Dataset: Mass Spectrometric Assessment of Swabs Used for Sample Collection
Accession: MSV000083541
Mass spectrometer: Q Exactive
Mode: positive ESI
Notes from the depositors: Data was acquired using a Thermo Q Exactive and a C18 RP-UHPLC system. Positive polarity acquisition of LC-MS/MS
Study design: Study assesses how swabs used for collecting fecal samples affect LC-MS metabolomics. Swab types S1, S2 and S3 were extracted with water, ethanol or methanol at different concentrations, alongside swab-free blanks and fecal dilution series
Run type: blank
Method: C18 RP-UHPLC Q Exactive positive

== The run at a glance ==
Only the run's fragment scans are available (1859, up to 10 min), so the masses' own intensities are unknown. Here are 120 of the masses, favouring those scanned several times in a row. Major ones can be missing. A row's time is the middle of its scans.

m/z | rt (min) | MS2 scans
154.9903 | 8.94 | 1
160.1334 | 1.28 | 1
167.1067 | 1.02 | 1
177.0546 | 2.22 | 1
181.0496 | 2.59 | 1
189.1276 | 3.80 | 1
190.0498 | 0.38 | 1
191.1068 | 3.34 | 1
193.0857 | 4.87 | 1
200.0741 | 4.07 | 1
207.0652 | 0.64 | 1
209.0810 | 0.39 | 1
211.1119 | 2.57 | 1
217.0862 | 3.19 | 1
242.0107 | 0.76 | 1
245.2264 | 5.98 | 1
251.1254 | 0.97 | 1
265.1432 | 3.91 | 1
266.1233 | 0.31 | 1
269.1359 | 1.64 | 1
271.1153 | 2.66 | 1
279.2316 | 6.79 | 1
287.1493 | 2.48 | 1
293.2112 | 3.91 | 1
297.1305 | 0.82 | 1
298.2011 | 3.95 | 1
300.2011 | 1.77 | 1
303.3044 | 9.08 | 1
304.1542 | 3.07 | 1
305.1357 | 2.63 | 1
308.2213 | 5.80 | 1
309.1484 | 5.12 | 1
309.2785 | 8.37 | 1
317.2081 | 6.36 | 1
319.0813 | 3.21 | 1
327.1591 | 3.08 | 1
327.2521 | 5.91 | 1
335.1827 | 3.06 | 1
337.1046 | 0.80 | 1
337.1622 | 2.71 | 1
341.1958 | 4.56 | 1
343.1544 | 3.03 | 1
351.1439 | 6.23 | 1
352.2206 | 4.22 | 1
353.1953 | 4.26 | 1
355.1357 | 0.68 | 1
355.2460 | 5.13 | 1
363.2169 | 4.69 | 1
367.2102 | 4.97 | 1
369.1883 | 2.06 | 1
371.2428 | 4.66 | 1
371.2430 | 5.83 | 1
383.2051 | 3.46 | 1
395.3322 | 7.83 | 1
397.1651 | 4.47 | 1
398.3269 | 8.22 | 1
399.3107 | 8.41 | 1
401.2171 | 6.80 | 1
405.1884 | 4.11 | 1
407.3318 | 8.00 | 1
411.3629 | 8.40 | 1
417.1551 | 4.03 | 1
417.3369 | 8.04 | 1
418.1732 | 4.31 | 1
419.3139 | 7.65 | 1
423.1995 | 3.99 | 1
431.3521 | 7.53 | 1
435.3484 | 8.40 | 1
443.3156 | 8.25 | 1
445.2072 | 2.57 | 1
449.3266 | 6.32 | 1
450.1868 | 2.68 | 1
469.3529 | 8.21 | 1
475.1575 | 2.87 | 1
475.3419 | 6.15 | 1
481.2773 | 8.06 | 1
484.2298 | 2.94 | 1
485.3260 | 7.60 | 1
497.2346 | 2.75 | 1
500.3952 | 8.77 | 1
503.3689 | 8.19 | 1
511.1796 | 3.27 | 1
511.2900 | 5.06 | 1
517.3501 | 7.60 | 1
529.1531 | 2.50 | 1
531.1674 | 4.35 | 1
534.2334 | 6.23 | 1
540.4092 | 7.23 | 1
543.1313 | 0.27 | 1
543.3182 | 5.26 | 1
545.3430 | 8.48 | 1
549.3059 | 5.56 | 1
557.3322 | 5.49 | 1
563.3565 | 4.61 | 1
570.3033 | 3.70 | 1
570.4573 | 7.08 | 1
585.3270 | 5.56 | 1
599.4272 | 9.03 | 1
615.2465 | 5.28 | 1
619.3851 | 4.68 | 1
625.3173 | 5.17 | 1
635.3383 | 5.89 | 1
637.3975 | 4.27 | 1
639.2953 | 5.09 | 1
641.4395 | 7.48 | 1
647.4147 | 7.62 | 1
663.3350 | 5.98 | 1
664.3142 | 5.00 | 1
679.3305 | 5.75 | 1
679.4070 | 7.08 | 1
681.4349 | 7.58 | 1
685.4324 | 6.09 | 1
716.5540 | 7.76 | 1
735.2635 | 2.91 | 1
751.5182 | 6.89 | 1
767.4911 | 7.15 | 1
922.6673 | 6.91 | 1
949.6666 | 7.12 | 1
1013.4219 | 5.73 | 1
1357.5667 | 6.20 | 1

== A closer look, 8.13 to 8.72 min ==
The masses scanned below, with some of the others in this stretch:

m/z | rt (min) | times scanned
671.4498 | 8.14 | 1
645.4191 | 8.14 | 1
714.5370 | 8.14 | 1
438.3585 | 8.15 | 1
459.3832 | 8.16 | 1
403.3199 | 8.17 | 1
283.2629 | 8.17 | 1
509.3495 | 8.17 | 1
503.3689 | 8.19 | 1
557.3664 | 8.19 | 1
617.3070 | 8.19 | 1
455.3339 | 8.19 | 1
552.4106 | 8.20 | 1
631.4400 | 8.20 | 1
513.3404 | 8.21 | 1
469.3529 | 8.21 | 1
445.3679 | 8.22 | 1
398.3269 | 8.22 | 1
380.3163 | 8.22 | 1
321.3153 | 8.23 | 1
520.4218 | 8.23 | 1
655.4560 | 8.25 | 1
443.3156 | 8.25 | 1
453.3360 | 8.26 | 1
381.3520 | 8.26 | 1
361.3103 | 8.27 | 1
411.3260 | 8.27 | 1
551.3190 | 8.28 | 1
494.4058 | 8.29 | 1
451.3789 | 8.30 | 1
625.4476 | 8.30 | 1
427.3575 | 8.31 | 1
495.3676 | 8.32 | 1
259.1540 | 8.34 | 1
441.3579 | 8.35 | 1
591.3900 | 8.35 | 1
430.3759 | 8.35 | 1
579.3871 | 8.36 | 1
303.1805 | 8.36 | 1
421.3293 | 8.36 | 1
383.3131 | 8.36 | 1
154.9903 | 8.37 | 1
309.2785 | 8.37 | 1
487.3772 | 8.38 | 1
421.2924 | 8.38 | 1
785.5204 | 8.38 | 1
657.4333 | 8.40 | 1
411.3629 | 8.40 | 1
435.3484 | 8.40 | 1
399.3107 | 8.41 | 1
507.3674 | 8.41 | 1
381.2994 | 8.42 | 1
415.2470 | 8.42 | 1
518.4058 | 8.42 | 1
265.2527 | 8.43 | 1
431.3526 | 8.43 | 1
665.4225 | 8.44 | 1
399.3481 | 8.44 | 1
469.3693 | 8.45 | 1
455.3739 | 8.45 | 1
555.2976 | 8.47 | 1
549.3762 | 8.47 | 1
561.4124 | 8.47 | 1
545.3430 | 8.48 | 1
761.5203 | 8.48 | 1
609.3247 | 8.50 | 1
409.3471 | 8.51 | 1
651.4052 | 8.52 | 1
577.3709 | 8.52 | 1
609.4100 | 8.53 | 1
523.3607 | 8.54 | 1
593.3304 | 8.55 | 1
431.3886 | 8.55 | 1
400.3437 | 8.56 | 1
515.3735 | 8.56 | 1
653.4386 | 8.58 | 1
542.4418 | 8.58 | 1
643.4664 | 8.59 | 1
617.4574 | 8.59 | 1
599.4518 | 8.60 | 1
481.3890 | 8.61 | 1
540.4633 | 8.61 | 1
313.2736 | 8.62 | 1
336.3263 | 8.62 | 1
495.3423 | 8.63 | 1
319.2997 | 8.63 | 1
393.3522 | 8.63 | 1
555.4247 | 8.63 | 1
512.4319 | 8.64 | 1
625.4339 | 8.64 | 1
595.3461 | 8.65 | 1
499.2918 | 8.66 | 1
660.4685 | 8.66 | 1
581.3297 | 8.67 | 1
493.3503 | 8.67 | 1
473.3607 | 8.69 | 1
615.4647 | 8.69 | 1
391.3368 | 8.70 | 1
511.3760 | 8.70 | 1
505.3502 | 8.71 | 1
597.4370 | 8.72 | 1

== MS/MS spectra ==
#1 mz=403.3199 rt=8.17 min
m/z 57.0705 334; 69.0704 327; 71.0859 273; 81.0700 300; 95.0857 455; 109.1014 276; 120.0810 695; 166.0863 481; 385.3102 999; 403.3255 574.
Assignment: Mass differences fit H2O to 385.3102. Small ions: 120.0810 C8H10N+, 109.1014 C8H13+, 95.0857 C7H11+, 81.0700 C6H9+, 71.0859 C5H11+, 69.0704 C5H9+, 57.0705 C4H9+. Possible markers: 120.0810 (phenylalanine immonium).

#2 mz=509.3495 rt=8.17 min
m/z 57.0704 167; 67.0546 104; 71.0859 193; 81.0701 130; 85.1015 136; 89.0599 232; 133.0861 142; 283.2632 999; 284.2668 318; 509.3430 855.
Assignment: Small ions: 89.0599 C4H9O2+, 85.1015 C6H13+, 81.0701 C6H9+, 71.0859 C5H11+, 67.0546 C5H7+, 57.0704 C4H9+. Possible markers: 89.0599 (polyethylene glycol unit).

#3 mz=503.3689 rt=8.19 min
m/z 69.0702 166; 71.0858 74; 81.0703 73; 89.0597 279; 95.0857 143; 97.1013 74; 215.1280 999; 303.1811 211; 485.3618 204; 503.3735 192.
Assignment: Tentative composition C29H52NaO5+. A better scan would help confirm this.
Peak formulas, by exact mass:
  m/z 503.3735 precursor
  m/z 485.3618 C29H50NaO4+
  m/z 215.1280 C11H19O4+
  m/z 97.1013 C7H13+
  m/z 95.0857 C7H11+
  m/z 81.0703 C6H9+
  m/z 71.0858 C5H11+
  m/z 69.0702 C5H9+

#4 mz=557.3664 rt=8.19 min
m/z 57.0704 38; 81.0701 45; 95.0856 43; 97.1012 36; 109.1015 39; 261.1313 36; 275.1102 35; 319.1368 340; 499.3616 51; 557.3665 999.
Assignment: Tentatively CCCCCCCCCCCCCCCC(=O)OCCOCCOCCOCCOCCOCC(=O)O or a related isomer (C28H54O9, [M+Na]+). Class: Carboxylic acids and derivatives. A better scan would help confirm this.
Peak formulas, by exact mass:
  m/z 557.3665 precursor
  m/z 319.1368 C12H24NaO8+
  m/z 275.1102 C10H20NaO7+
  m/z 261.1313 C10H22NaO6+
  m/z 109.1015 C8H13+
  m/z 97.1012 C7H13+
  m/z 95.0856 C7H11+
  m/z 81.0701 C6H9+
  m/z 57.0704 C4H9+

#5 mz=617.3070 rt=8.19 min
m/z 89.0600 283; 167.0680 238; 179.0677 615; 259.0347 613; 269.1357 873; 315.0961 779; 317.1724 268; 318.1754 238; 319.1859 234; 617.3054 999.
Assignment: Small ions: 89.0600 C4H9O2+. Possible markers: 89.0600 (polyethylene glycol unit).

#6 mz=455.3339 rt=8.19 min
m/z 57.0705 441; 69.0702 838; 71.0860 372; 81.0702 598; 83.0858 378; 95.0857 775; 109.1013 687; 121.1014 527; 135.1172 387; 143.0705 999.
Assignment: Small ions: 143.0705 C7H11O3+, 135.1172 C10H15+, 109.1013 C8H13+, 95.0857 C7H11+, 83.0858 C6H11+, 81.0702 C6H9+, 71.0860 C5H11+, 69.0702 C5H9+, 57.0705 C4H9+. Ranked ion formulas (unconfirmed): C24H48NaO6+, score 0.08.

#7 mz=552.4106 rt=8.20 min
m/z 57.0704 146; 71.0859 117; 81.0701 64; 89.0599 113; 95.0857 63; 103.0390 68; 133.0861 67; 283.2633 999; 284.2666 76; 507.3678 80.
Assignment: Elutes with scan 4, and together they fit one molecule, C28H54O9, as [M+Na]+ there and [M+NH4]+ here. That would make the ion C28H58NO9+.
Peak formulas, by exact mass:
  m/z 283.2633 C18H35O2+
  m/z 103.0390 C4H7O3+
  m/z 95.0857 C7H11+
  m/z 89.0599 C4H9O2+
  m/z 81.0701 C6H9+
  m/z 71.0859 C5H11+
  m/z 57.0704 C4H9+

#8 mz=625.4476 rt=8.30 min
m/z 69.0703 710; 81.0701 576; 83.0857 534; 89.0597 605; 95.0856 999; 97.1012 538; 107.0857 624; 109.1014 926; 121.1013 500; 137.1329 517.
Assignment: Tentative composition C39H61O6+.
Peak formulas, by exact mass:
  m/z 137.1329 C10H17+
  m/z 109.1014 C8H13+
  m/z 107.0857 C8H11+
  m/z 97.1012 C7H13+
  m/z 95.0856 C7H11+
  m/z 83.0857 C6H11+
  m/z 81.0701 C6H9+
  m/z 69.0703 C5H9+

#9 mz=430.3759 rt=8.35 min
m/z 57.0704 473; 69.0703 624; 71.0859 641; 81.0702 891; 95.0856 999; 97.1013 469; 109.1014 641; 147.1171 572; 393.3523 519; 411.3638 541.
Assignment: Tentative composition C29H49O2+. What was isolated is the M+1 isotope of that ion.

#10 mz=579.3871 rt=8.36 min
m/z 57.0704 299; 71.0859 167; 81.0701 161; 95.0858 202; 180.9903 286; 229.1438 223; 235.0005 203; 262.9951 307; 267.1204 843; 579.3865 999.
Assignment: Tentative composition C31H56NaO8+.
Peak formulas, by exact mass:
  m/z 579.3865 precursor
  m/z 267.1204 C12H20NaO5+
  m/z 229.1438 C12H21O4+
  m/z 95.0858 C7H11+
  m/z 81.0701 C6H9+
  m/z 71.0859 C5H11+
  m/z 57.0704 C4H9+

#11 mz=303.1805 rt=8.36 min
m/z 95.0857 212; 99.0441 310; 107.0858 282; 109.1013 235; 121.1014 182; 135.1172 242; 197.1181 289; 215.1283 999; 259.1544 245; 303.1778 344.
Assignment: Ion C15H27O6+, likely [M+H]+ of C15H26O6; structure open. A better scan would help confirm this.
Peak formulas, by exact mass:
  m/z 303.1778 precursor
  m/z 259.1544 C13H23O5+
  m/z 215.1283 C11H19O4+
  m/z 197.1181 C11H17O3+
  m/z 135.1172 C10H15+
  m/z 109.1013 C8H13+
  m/z 107.0858 C8H11+
  m/z 99.0441 C5H7O2+
  m/z 95.0857 C7H11+
Ranked candidates for C15H26O6 [M+H]+:
  O=C1CCCCCCCC(=O)OCCOCCOCCO1 (in silico): 0.14
  not listed: 0.86

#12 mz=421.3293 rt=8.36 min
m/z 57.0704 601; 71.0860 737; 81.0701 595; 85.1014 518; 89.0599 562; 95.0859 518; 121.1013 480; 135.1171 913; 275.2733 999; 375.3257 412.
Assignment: Tentative composition C26H45O4+. A better scan would help confirm this.
Peak formulas, by exact mass:
  m/z 375.3257 C25H43O2+
  m/z 275.2733 C20H35+
  m/z 135.1171 C10H15+
  m/z 95.0859 C7H11+
  m/z 85.1014 C6H13+
  m/z 81.0701 C6H9+
  m/z 71.0860 C5H11+
  m/z 57.0704 C4H9+

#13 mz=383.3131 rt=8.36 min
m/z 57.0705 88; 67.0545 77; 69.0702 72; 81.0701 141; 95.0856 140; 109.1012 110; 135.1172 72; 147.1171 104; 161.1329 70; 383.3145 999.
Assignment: Ion C23H43O4+, likely [M+H]+ of C23H42O4; structure open.
Peak formulas, by exact mass:
  m/z 383.3145 precursor
  m/z 161.1329 C12H17+
  m/z 147.1171 C11H15+
  m/z 135.1172 C10H15+
  m/z 109.1012 C8H13+
  m/z 95.0856 C7H11+
  m/z 81.0701 C6H9+
  m/z 69.0702 C5H9+
  m/z 67.0545 C5H7+
  m/z 57.0705 C4H9+

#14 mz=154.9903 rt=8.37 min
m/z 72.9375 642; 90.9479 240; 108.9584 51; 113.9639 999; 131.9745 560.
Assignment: Likely inorganic or metal-containing ion.

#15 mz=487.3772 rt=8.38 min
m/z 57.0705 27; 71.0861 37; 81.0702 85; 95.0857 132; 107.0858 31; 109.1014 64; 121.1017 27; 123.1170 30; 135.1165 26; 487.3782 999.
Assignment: Tentative composition C31H51O4+.
Peak formulas, by exact mass:
  m/z 487.3782 precursor
  m/z 135.1165 C10H15+
  m/z 123.1170 C9H15+
  m/z 109.1014 C8H13+
  m/z 107.0858 C8H11+
  m/z 95.0857 C7H11+
  m/z 81.0702 C6H9+
  m/z 71.0861 C5H11+
  m/z 57.0705 C4H9+

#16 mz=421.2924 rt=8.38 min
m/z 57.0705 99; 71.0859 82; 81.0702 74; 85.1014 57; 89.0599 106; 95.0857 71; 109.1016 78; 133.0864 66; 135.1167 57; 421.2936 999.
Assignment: A weak lead: MG 20:2;O, C23H42O5, [M+Na]+.
Peak formulas, by exact mass:
  m/z 421.2936 precursor
  m/z 135.1167 C10H15+
  m/z 109.1016 C8H13+
  m/z 95.0857 C7H11+
  m/z 85.1014 C6H13+
  m/z 81.0702 C6H9+
  m/z 71.0859 C5H11+
  m/z 57.0705 C4H9+

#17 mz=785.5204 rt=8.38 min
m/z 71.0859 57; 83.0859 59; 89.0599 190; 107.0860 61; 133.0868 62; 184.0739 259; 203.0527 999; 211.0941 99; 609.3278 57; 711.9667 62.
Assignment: Small ions: 107.0860 C8H11+, 89.0599 C4H9O2+, 83.0859 C6H11+, 71.0859 C5H11+. Possible markers: 89.0599 (polyethylene glycol unit).

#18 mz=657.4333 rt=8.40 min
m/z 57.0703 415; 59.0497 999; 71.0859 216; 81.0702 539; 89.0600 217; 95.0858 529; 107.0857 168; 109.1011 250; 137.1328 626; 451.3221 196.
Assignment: Tentative composition C35H57N6O6+.
Peak formulas, by exact mass:
  m/z 451.3221 C30H43O3+
  m/z 137.1328 C10H17+
  m/z 109.1011 C8H13+
  m/z 107.0857 C8H11+
  m/z 95.0858 C7H11+
  m/z 81.0702 C6H9+
  m/z 71.0859 C5H11+
  m/z 59.0497 C3H7O+
  m/z 57.0703 C4H9+

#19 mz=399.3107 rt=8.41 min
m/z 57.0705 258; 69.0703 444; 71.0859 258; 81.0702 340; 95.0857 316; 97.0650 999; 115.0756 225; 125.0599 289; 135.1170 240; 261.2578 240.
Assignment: Appears at about the same time as scan 16, and the two masses fit one molecule, C23H42O5, as [M+Na]+ there and [M+H]+ here. So this ion is probably C23H43O5+.
Peak formulas, by exact mass:
  m/z 261.2578 C19H33+
  m/z 135.1170 C10H15+
  m/z 125.0599 C7H9O2+
  m/z 115.0756 C6H11O2+
  m/z 97.0650 C6H9O+
  m/z 95.0857 C7H11+
  m/z 81.0702 C6H9+
  m/z 71.0859 C5H11+
  m/z 69.0703 C5H9+
  m/z 57.0705 C4H9+

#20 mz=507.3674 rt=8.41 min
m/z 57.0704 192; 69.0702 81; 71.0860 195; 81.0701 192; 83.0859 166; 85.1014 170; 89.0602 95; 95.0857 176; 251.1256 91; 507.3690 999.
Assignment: Ion C28H52NaO6+, likely [M+Na]+ of C28H52O6; structure open. Class: Glycerolipids.
Peak formulas, by exact mass:
  m/z 507.3690 precursor
  m/z 251.1256 C12H20NaO4+
  m/z 95.0857 C7H11+
  m/z 85.1014 C6H13+
  m/z 83.0859 C6H11+
  m/z 81.0701 C6H9+
  m/z 71.0860 C5H11+
  m/z 69.0702 C5H9+
  m/z 57.0704 C4H9+

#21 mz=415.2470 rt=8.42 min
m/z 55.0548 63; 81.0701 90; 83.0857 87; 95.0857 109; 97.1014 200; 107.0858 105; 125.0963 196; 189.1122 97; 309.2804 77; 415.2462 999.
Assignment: Ranked ion formulas (unconfirmed): C25H35O5+, score 0.63. Assuming C25H35O5+: peaks explained: 189.1122 C9H17O4+, 107.0858 C8H11+, 97.1014 C7H13+, 95.0857 C7H11+, 83.0857 C6H11+, 81.0701 C6H9+, 55.0548 C4H7+.

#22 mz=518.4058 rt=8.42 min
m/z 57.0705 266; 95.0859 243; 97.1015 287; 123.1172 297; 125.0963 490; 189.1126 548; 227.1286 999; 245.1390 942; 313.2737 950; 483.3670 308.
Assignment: Tentative composition C28H56NO7+.
Peak formulas, by exact mass:
  m/z 483.3670 C28H51O6+
  m/z 313.2737 C19H37O3+
  m/z 245.1390 C12H21O5+
  m/z 227.1286 C12H19O4+
  m/z 189.1126 C9H17O4+
  m/z 123.1172 C9H15+
  m/z 97.1015 C7H13+
  m/z 95.0859 C7H11+
  m/z 57.0705 C4H9+

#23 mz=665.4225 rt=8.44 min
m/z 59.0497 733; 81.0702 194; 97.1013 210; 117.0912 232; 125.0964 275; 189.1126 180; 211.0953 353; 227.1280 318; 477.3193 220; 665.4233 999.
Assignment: Tentative composition C35H62NaO10+.
Peak formulas, by exact mass:
  m/z 665.4233 precursor
  m/z 477.3193 C26H46NaO6+
  m/z 227.1280 C12H19O4+
  m/z 211.0953 C9H16NaO4+
  m/z 189.1126 C9H17O4+
  m/z 117.0912 C6H13O2+
  m/z 97.1013 C7H13+
  m/z 81.0702 C6H9+
  m/z 59.0497 C3H7O+

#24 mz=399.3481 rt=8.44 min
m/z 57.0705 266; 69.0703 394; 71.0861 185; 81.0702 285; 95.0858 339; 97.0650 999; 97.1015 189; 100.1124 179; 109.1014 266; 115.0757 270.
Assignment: Ion C24H47O4+, likely [M+H]+ of C24H46O4; structure open.
Peak formulas, by exact mass:
  m/z 115.0757 C6H11O2+
  m/z 109.1014 C8H13+
  m/z 97.1015 C7H13+
  m/z 97.0650 C6H9O+
  m/z 95.0858 C7H11+
  m/z 81.0702 C6H9+
  m/z 71.0861 C5H11+
  m/z 69.0703 C5H9+
  m/z 57.0705 C4H9+

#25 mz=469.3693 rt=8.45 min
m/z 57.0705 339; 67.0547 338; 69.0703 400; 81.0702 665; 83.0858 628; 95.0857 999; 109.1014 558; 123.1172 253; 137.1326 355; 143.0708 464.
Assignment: Tentative composition C31H49O3+. A better scan would help confirm this.
Peak formulas, by exact mass:
  m/z 143.0708 C7H11O3+
  m/z 137.1326 C10H17+
  m/z 123.1172 C9H15+
  m/z 109.1014 C8H13+
  m/z 95.0857 C7H11+
  m/z 83.0858 C6H11+
  m/z 81.0702 C6H9+
  m/z 69.0703 C5H9+
  m/z 67.0547 C5H7+
  m/z 57.0705 C4H9+

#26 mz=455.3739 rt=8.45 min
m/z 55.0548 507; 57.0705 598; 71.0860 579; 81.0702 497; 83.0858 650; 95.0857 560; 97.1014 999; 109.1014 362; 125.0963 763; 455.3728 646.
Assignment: Tentative composition C27H51O5+. Class: Glycerolipids.
Peak formulas, by exact mass:
  m/z 455.3728 precursor
  m/z 109.1014 C8H13+
  m/z 97.1014 C7H13+
  m/z 95.0857 C7H11+
  m/z 83.0858 C6H11+
  m/z 81.0702 C6H9+
  m/z 71.0860 C5H11+
  m/z 57.0705 C4H9+
  m/z 55.0548 C4H7+

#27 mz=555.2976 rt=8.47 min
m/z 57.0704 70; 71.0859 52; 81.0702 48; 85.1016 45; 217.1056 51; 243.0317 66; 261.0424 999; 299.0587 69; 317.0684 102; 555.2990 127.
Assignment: Small ions: 71.0859 C5H11+, 57.0704 C4H9+. Ranked ion formulas (unconfirmed): C29H47O8S+, score 0.45.

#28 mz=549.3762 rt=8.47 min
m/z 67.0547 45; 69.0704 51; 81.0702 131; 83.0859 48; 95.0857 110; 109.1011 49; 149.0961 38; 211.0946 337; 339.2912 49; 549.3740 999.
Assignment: Tentative composition C30H54NaO7+.
Peak formulas, by exact mass:
  m/z 549.3740 precursor
  m/z 339.2912 C21H39O3+
  m/z 211.0946 C9H16NaO4+
  m/z 149.0961 C10H13O+
  m/z 109.1011 C8H13+
  m/z 95.0857 C7H11+
  m/z 83.0859 C6H11+
  m/z 81.0702 C6H9+
  m/z 69.0704 C5H9+
  m/z 67.0547 C5H7+

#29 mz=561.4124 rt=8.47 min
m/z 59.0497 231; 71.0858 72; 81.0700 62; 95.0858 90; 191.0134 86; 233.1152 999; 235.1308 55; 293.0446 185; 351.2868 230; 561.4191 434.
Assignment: Small ions: 95.0858 C7H11+, 81.0700 C6H9+, 71.0858 C5H11+, 59.0497 C3H7O+.

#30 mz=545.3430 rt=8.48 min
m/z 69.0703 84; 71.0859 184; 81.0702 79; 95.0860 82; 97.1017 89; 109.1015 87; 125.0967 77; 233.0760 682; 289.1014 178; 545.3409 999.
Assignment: Small ions: 109.1015 C8H13+, 97.1017 C7H13+, 95.0860 C7H11+, 81.0702 C6H9+, 71.0859 C5H11+, 69.0703 C5H9+.

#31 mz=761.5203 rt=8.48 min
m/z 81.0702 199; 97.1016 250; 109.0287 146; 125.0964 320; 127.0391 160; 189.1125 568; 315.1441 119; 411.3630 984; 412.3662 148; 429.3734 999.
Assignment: Tentative composition C44H73O10+.
Peak formulas, by exact mass:
  m/z 429.3734 C29H49O2+
  m/z 411.3630 C29H47O+
  m/z 315.1441 C15H23O7+
  m/z 189.1125 C9H17O4+
  m/z 127.0391 C6H7O3+
  m/z 109.0287 C6H5O2+
  m/z 97.1016 C7H13+
  m/z 81.0702 C6H9+

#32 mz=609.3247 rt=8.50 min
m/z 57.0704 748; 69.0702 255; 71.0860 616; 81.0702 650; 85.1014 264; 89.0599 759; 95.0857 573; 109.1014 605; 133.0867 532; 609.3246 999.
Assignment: Small ions: 109.1014 C8H13+, 95.0857 C7H11+, 89.0599 C4H9O2+, 85.1014 C6H13+, 81.0702 C6H9+, 71.0860 C5H11+, 69.0702 C5H9+, 57.0704 C4H9+. Possible markers: 89.0599 (polyethylene glycol unit). Ranked ion formulas (unconfirmed): C30H50NaO11+, score 0.23.

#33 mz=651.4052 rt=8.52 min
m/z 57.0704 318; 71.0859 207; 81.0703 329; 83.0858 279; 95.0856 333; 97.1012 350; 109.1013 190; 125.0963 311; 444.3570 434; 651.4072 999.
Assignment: Small ions: 109.1013 C8H13+, 97.1012 C7H13+, 95.0856 C7H11+, 83.0858 C6H11+, 81.0703 C6H9+, 71.0859 C5H11+, 57.0704 C4H9+.

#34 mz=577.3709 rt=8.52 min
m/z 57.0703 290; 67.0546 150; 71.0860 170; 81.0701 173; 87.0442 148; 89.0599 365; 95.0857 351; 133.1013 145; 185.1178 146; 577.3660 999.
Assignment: Small ions: 95.0857 C7H11+, 89.0599 C4H9O2+, 87.0442 C4H7O2+, 81.0701 C6H9+, 71.0860 C5H11+, 67.0546 C5H7+, 57.0703 C4H9+. Possible markers: 89.0599 (polyethylene glycol unit). Ranked ion formulas (unconfirmed): C28H53N2O10+, score 0.09.

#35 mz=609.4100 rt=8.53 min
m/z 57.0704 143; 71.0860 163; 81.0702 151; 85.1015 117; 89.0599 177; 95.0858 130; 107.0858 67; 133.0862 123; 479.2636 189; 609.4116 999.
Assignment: Small ions: 107.0858 C8H11+, 95.0858 C7H11+, 89.0599 C4H9O2+, 85.1015 C6H13+, 81.0702 C6H9+, 71.0860 C5H11+, 57.0704 C4H9+. Possible markers: 89.0599 (polyethylene glycol unit). Ranked ion formulas (unconfirmed): C33H57N2O8+, score 0.37.

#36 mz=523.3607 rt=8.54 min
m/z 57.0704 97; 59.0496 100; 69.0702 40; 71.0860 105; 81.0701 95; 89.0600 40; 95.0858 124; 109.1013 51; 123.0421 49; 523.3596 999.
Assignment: Tentative composition C28H52NaO7+.
Peak formulas, by exact mass:
  m/z 523.3596 precursor
  m/z 123.0421 C5H8NaO2+
  m/z 109.1013 C8H13+
  m/z 95.0858 C7H11+
  m/z 81.0701 C6H9+
  m/z 71.0860 C5H11+
  m/z 69.0702 C5H9+
  m/z 59.0496 C3H7O+
  m/z 57.0704 C4H9+

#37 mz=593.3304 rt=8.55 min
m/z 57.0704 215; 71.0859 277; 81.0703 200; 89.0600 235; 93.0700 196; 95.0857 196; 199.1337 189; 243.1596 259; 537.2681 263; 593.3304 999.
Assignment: Mass differences fit C4H8 to 537.2681. Small ions: 95.0857 C7H11+, 93.0700 C7H9+, 89.0600 C4H9O2+, 81.0703 C6H9+, 71.0859 C5H11+, 57.0704 C4H9+. Possible markers: 89.0600 (polyethylene glycol unit). Ranked ion formulas (unconfirmed): C32H49O10+, score 0.27.

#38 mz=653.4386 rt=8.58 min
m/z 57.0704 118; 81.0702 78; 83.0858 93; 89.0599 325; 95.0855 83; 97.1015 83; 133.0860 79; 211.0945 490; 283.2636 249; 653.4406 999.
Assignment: Small ions: 97.1015 C7H13+, 95.0855 C7H11+, 89.0599 C4H9O2+, 83.0858 C6H11+, 81.0702 C6H9+, 57.0704 C4H9+. Possible markers: 89.0599 (polyethylene glycol unit).

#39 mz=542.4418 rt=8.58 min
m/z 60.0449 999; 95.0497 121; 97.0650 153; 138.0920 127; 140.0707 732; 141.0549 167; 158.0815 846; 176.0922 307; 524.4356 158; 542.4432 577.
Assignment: Tentative composition C31H60NO6+.
Peak formulas, by exact mass:
  m/z 542.4432 precursor
  m/z 176.0922 C7H14NO4+
  m/z 158.0815 C7H12NO3+
  m/z 141.0549 C7H9O3+
  m/z 140.0707 C7H10NO2+
  m/z 138.0920 C8H12NO+
  m/z 97.0650 C6H9O+
  m/z 95.0497 C6H7O+
  m/z 60.0449 C2H6NO+

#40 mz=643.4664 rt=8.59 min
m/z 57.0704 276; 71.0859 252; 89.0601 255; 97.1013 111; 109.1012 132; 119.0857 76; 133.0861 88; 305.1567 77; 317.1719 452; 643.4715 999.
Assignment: Small ions: 119.0857 C9H11+, 109.1012 C8H13+, 97.1013 C7H13+, 89.0601 C4H9O2+, 71.0859 C5H11+, 57.0704 C4H9+. Possible markers: 89.0601 (polyethylene glycol unit).

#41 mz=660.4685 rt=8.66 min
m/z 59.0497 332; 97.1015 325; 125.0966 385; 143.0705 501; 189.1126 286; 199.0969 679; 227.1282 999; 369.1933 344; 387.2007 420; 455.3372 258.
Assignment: Tentative composition C35H66NO10+.
Peak formulas, by exact mass:
  m/z 455.3372 C26H47O6+
  m/z 387.2007 C19H31O8+
  m/z 227.1282 C12H19O4+
  m/z 199.0969 C10H15O4+
  m/z 189.1126 C9H17O4+
  m/z 143.0705 C7H11O3+
  m/z 97.1015 C7H13+
  m/z 59.0497 C3H7O+

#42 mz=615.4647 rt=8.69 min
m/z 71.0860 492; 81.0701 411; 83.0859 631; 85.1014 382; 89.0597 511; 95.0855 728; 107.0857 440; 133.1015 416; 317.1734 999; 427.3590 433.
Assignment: Small ions: 107.0857 C8H11+, 95.0855 C7H11+, 89.0597 C4H9O2+, 85.1014 C6H13+, 83.0859 C6H11+, 81.0701 C6H9+, 71.0860 C5H11+. Possible markers: 89.0597 (polyethylene glycol unit).

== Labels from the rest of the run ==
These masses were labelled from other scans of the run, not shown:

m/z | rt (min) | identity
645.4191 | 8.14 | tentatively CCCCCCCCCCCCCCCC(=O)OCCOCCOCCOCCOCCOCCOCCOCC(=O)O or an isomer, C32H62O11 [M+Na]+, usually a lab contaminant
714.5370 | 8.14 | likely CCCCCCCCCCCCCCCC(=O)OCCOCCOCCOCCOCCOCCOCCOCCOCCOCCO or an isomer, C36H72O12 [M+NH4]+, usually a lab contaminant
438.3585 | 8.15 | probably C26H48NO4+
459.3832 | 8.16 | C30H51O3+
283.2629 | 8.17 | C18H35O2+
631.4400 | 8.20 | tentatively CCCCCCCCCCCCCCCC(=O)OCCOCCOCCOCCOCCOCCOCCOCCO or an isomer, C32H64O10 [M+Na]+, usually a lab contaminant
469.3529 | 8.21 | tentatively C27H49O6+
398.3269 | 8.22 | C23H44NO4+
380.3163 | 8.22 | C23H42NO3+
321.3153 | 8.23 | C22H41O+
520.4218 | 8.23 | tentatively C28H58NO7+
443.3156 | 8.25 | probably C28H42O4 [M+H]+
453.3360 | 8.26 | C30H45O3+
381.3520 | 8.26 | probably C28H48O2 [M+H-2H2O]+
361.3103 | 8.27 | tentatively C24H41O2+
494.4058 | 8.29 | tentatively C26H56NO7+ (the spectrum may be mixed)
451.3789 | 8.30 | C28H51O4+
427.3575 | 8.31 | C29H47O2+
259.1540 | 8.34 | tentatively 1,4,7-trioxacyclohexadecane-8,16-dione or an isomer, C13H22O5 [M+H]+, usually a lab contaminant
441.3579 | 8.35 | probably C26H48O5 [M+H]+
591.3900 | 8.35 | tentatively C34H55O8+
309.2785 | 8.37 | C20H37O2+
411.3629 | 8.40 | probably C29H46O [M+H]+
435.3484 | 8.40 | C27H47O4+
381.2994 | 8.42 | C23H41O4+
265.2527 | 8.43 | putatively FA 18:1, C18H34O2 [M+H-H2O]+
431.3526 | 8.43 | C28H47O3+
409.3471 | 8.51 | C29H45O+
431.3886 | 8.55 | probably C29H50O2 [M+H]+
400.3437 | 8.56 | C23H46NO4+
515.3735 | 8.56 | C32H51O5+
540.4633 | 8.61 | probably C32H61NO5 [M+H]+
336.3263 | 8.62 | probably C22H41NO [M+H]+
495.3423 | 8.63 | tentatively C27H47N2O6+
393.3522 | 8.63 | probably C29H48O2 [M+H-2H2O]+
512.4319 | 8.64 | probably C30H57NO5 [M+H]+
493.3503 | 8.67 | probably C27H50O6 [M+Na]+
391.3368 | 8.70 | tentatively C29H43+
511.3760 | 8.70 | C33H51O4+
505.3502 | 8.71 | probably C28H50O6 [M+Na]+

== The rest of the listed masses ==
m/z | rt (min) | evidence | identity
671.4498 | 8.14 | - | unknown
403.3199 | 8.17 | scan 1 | unknown
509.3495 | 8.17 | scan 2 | unknown
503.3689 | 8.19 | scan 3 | tentatively C29H52NaO5+
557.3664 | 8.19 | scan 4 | tentatively CCCCCCCCCCCCCCCC(=O)OCCOCCOCCOCCOCCOCC(=O)O or an isomer, C28H54O9 [M+Na]+, usually a lab contaminant
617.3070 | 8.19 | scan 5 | unknown
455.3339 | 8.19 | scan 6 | unknown
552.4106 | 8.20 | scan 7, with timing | probably [M+NH4]+ of the molecule that gives 557.3664 (tentatively CCCCCCCCCCCCCCCC(=O)OCCOCCOCCOCCOCCOCC(=O)O or an isomer), usually a lab contaminant
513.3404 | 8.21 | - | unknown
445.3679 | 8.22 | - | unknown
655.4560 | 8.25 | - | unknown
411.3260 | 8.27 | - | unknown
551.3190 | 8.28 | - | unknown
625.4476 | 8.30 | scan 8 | tentatively C39H61O6+
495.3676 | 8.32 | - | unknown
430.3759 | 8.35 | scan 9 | perhaps an isotope peak of C29H49O2+
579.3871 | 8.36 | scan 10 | tentatively C31H56NaO8+
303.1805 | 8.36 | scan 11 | probably C15H26O6 [M+H]+
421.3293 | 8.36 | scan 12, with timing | tentatively C26H45O4+, though it may just be [M+Na]+ of the molecule that gives 399.3481 (C24H46O4)
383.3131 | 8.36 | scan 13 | probably C23H42O4 [M+H]+
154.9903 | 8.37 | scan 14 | probably an inorganic or metal-containing ion
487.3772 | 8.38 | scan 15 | tentatively C31H51O4+
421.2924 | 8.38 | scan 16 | tentatively MG 20:2;O, C23H42O5 [M+Na]+
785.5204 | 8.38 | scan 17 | unknown
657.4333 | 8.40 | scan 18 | tentatively C35H57N6O6+
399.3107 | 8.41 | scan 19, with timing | probably [M+H]+ of the molecule that gives 421.2924 (tentatively MG 20:2;O)
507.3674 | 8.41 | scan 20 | probably C28H52O6 [M+Na]+
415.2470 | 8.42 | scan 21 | unknown
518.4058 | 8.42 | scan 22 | tentatively C28H56NO7+
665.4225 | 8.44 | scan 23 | tentatively C35H62NaO10+
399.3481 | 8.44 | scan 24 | probably C24H46O4 [M+H]+
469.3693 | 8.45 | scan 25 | tentatively C31H49O3+
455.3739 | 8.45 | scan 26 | tentatively C27H51O5+
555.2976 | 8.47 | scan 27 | unknown
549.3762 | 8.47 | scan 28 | tentatively C30H54NaO7+
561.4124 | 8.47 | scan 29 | unknown
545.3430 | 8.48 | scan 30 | unknown
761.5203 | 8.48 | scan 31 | tentatively C44H73O10+
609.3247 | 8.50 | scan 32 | unknown
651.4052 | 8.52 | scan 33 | unknown
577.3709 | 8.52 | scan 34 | unknown
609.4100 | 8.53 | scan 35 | unknown
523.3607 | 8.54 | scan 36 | tentatively C28H52NaO7+
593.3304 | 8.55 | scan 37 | unknown
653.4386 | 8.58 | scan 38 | unknown
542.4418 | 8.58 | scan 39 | tentatively C31H60NO6+
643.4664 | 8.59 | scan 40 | unknown
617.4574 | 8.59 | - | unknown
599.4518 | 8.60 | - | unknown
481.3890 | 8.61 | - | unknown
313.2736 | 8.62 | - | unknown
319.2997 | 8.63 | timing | probably [M+H-NH3]+ of the molecule that gives 336.3263 (C22H41NO)
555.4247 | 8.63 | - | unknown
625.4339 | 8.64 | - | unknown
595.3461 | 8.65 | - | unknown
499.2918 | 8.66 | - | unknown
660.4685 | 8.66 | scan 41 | tentatively C35H66NO10+
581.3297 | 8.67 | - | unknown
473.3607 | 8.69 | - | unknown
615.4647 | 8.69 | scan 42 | unknown
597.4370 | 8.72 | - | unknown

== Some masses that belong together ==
- At 8.19 min, 2 masses probably come from one molecule, tentatively CCCCCCCCCCCCCCCC(=O)OCCOCCOCCOCCOCCOCC(=O)O or an isomer (C28H54O9), usually a lab contaminant: 557.3664 [M+Na]+ and 552.4106 [M+NH4]+.
- At 8.38 min, 2 masses probably come from one molecule, tentatively MG 20:2;O (C23H42O5): 421.2924 [M+Na]+ and 399.3107 [M+H]+.
- At 8.62 min, 2 masses probably come from one molecule, C22H41NO: 336.3263 [M+H]+ and 319.2997 [M+H-NH3]+.